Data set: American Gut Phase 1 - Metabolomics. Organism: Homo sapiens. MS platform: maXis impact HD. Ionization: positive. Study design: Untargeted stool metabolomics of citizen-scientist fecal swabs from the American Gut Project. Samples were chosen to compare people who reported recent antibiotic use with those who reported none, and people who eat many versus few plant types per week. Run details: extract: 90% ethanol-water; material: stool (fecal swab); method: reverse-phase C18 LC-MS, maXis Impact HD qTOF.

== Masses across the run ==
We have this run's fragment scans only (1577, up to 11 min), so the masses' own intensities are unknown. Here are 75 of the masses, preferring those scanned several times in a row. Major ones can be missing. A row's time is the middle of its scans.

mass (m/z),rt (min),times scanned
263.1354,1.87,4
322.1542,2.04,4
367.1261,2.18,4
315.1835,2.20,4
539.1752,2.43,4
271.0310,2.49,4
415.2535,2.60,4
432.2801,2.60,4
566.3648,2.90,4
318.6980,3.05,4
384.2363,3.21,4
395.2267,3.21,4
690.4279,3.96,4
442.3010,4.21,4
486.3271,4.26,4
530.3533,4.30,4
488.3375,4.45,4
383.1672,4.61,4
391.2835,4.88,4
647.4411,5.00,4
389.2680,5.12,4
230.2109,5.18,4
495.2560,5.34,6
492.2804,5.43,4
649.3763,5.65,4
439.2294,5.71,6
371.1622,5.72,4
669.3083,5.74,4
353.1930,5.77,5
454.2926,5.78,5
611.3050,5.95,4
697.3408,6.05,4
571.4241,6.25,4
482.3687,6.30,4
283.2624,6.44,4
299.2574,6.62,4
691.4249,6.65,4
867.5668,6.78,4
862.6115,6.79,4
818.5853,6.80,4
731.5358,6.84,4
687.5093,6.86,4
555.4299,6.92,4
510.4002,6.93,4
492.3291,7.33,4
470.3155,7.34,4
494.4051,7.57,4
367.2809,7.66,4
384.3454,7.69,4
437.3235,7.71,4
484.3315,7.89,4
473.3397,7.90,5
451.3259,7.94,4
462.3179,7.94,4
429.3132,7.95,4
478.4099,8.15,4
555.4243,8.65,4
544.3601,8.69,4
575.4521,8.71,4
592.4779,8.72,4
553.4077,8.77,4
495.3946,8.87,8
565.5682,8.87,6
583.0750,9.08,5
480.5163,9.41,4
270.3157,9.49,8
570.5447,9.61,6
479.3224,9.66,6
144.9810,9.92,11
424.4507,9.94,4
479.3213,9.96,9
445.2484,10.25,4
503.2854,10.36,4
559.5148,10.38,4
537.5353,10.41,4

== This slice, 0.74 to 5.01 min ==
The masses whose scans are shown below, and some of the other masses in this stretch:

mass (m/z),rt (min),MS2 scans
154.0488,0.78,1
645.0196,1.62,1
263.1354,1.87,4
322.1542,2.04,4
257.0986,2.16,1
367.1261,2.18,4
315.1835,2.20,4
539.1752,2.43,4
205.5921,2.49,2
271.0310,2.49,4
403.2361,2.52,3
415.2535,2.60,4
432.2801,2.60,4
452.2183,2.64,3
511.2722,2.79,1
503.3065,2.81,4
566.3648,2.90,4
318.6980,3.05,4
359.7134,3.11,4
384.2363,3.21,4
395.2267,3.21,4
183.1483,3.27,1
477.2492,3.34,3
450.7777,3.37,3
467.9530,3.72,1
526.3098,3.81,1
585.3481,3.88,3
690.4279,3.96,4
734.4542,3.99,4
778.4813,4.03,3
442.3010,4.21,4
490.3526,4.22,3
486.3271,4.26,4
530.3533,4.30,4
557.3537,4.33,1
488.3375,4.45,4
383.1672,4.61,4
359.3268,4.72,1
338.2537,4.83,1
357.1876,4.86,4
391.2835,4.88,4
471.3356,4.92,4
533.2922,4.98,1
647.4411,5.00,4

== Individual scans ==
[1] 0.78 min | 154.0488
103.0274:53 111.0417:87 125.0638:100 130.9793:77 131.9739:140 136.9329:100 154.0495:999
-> Tentative composition C7H8NO3+. This scan alone may not settle the call.

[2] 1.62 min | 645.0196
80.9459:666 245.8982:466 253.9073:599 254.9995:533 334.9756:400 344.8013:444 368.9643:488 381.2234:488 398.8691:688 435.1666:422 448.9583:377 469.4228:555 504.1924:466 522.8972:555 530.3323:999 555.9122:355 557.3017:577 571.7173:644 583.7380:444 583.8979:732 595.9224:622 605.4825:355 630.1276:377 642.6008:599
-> Likely inorganic or metal-containing ion.

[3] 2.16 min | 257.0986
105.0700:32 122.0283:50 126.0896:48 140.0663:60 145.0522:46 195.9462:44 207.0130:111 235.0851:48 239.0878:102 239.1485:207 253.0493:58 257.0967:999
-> Precursor loses H2O to 239.0878. By mass alone: 105.0700 C8H9+.

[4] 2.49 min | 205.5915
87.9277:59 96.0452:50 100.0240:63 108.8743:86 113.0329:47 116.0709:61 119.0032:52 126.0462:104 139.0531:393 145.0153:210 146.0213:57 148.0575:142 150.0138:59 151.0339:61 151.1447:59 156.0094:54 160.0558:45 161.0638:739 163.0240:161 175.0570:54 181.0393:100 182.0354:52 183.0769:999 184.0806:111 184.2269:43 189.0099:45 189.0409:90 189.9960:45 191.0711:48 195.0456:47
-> Unknown.

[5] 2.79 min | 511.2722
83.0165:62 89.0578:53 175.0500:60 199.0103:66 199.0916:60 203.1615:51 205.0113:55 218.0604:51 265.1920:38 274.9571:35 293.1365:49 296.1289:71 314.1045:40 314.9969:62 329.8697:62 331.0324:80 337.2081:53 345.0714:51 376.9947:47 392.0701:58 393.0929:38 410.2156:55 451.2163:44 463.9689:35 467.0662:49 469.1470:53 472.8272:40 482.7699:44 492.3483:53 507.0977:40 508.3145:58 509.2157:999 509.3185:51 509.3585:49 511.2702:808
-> Tentative composition C21H44NaO12+. This ion alone may not settle the call.

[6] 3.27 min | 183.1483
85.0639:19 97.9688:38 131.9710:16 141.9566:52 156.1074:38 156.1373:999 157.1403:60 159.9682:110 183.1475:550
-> Ion C10H19N2O+, likely [M+H]+ of C10H18N2O; structure open.
Annotated peaks:
- 156.1373 = C9H18NO+ (loss of HCN)
- 183.1475 = precursor

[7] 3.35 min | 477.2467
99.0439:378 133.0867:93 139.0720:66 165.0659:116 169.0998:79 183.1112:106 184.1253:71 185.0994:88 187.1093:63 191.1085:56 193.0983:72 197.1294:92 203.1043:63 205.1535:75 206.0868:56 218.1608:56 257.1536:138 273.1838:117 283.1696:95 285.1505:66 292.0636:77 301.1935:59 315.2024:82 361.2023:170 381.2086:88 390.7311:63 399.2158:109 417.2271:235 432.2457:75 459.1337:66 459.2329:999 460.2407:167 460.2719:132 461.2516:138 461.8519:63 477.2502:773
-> Composition C26H37O8+; not identified further. This scan alone may not settle the call.

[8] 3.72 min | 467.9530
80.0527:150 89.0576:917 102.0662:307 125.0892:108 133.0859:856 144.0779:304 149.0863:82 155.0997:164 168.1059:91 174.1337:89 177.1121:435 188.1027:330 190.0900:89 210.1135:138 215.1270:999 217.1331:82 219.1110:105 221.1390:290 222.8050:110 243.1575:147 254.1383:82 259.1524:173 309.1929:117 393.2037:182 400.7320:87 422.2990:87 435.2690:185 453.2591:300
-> By mass alone: 174.1337 C6H16N5O+, 133.0859 C6H13O3+. Often a marker: 133.0859 (polyethylene glycol unit); isomers are possible.

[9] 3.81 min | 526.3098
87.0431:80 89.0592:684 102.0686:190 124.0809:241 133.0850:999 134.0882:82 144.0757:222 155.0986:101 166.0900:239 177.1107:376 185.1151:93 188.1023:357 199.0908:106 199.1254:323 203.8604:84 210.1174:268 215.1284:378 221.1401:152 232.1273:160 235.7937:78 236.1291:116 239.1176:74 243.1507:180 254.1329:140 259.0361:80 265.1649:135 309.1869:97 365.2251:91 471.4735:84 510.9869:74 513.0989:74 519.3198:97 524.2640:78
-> By mass alone: 144.0757 C5H10N3O2+, 89.0592 C4H9O2+, 87.0431 C4H7O2+. Often a marker: 89.0592 (polyethylene glycol unit); isomers are possible.

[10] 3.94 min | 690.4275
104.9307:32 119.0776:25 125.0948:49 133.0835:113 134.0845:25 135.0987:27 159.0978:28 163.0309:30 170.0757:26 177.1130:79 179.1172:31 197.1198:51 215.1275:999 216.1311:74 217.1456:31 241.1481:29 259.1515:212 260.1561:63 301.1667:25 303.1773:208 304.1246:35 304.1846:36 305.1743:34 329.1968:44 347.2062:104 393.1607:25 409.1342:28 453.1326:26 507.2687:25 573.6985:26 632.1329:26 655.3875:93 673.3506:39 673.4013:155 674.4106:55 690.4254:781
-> Ion C31H64NO15+, likely [M+NH4]+ of C31H60O15; structure open.
Structure candidates for C31H60O15 [M+NH4]+, most likely first:
- O=C(O)CCCCCCCC(=O)OCCOCCOCCOCCOCCOCCOCCOCCOCCOCCOCCO (in silico) (0.19)
- none of these (0.81)
Annotated peaks:
- 215.1275 = C11H19O4+
- 329.1968 = C17H29O6+
- 347.2062 = C17H31O7+
- 655.3875 = C31H59O14+ (loss of H2O + NH3)
- 673.4013 = C31H61O15+ (loss of NH3)
- 690.4254 = precursor

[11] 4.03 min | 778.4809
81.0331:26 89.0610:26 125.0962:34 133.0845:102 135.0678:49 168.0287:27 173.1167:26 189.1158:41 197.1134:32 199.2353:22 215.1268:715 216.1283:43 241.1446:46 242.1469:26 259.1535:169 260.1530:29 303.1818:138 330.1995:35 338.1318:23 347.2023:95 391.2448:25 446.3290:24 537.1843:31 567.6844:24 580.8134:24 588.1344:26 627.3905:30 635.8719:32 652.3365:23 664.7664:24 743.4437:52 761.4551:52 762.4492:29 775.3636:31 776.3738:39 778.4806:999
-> Ion C35H72NO17+, likely [M+NH4]+ of C35H68O17; structure open.
Structure candidates for C35H68O17 [M+NH4]+, most likely first:
- O=C(O)CCCCCCCC(=O)OCCOCCOCCOCCOCCOCCOCCOCCOCCOCCOCCOCCOCCO (in silico) (0.22)
- none of these (0.78)
Annotated peaks:
- 125.0962 = C8H13O+
- 215.1268 = C11H19O4+
- 259.1535 = C13H23O5+
- 303.1818 = C18H25NO3+•
- 627.3905 = C30H59O13+ (loss of C5H13NO4)
- 743.4437 = C35H67O16+ (loss of H2O + NH3)
- 761.4551 = C35H69O17+ (loss of NH3)
- 778.4806 = precursor

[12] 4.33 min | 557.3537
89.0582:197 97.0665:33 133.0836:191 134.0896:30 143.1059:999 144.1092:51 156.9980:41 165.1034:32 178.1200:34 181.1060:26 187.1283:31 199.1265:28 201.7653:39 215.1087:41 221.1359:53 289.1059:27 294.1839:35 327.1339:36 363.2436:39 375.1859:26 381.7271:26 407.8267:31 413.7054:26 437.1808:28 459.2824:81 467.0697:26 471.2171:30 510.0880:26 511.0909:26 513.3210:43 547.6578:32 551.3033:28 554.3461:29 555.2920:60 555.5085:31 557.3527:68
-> Composition C26H53O12+; not identified further.
Annotated peaks:
- 143.1059 = C8H15O2+
- 557.3527 = precursor

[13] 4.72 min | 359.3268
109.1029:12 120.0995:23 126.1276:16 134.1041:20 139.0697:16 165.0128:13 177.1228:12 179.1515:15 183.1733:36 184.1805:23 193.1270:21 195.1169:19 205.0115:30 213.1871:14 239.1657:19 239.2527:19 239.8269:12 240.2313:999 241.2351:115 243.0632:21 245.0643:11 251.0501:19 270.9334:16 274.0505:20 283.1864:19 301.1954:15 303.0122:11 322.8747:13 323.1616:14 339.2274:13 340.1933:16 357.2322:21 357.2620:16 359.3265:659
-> Tentative formulas, best first: C20H43N2O3+ 0.29.

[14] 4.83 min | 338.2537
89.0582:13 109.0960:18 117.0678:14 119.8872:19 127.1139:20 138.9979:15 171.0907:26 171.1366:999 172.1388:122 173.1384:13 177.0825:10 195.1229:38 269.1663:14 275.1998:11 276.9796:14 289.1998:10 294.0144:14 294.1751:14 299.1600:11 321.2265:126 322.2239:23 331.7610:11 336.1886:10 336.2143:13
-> Composition C16H36NO6+; not identified further. This ion alone may not settle the call.
Annotated peaks:
- 171.1366 = C10H19O2+
- 321.2265 = C16H33O6+ (loss of NH3)

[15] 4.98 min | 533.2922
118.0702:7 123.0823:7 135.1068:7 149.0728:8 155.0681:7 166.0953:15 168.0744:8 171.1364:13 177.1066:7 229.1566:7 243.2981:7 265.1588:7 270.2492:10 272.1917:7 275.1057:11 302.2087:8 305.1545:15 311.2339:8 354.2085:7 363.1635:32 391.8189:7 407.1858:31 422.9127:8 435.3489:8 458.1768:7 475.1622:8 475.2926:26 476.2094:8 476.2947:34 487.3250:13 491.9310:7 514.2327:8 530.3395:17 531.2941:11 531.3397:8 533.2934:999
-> Tentative composition C24H46NaO11+.

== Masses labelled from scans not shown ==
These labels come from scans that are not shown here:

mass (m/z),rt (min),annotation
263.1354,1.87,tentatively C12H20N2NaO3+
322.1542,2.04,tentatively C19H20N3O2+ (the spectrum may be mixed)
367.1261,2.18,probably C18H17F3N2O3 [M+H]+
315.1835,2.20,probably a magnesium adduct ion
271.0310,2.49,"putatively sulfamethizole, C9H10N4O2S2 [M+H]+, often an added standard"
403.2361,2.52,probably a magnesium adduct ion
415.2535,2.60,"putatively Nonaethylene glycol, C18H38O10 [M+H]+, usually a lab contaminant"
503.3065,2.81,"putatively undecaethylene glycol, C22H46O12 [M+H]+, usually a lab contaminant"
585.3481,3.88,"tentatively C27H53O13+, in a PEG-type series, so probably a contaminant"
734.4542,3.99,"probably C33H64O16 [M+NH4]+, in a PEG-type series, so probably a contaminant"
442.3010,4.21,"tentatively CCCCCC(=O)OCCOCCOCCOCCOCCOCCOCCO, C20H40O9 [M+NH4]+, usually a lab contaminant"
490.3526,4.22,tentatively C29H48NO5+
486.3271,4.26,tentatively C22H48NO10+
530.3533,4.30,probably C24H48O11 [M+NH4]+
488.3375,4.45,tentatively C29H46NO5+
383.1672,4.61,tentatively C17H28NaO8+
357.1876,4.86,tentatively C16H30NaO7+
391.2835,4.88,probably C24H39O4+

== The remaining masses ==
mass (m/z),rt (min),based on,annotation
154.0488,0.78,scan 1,tentatively C7H8NO3+
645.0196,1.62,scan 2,probably an inorganic or metal-containing ion
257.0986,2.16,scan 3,unknown
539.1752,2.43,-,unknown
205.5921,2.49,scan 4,unknown
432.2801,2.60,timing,"probably [M+NH4]+ of the molecule that gives 415.2535 (putatively Nonaethylene glycol), usually a lab contaminant"
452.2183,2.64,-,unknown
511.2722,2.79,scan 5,tentatively C21H44NaO12+
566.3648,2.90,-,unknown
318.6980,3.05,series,"probably an ethoxylated polymer, one of a series with steps of C2H4O"
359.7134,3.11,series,"probably an ethoxylated polymer, one of a series with steps of C2H4O"
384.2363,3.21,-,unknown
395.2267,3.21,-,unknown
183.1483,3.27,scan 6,probably C10H18N2O [M+H]+
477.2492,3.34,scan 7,probably C26H37O8+
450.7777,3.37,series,"probably an ethoxylated polymer, one of a series with steps of C2H4O"
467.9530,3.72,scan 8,unknown
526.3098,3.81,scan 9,unknown
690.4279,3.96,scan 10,"probably C31H60O15 [M+NH4]+, in a PEG-type series, so probably a contaminant"
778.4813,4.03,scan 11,"probably C35H68O17 [M+NH4]+, in a PEG-type series, so probably a contaminant"
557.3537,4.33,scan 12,"C26H53O12+, in a PEG-type series, so probably a contaminant"
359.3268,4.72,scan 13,unknown
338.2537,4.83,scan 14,probably C16H36NO6+
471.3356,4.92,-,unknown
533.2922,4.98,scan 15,tentatively C24H46NaO11+
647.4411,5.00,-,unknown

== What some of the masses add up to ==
- At 2.60 min, 2 masses probably come from one molecule, putatively Nonaethylene glycol (C18H38O10), usually a lab contaminant: 415.2535 [M+H]+ and 432.2801 [M+NH4]+.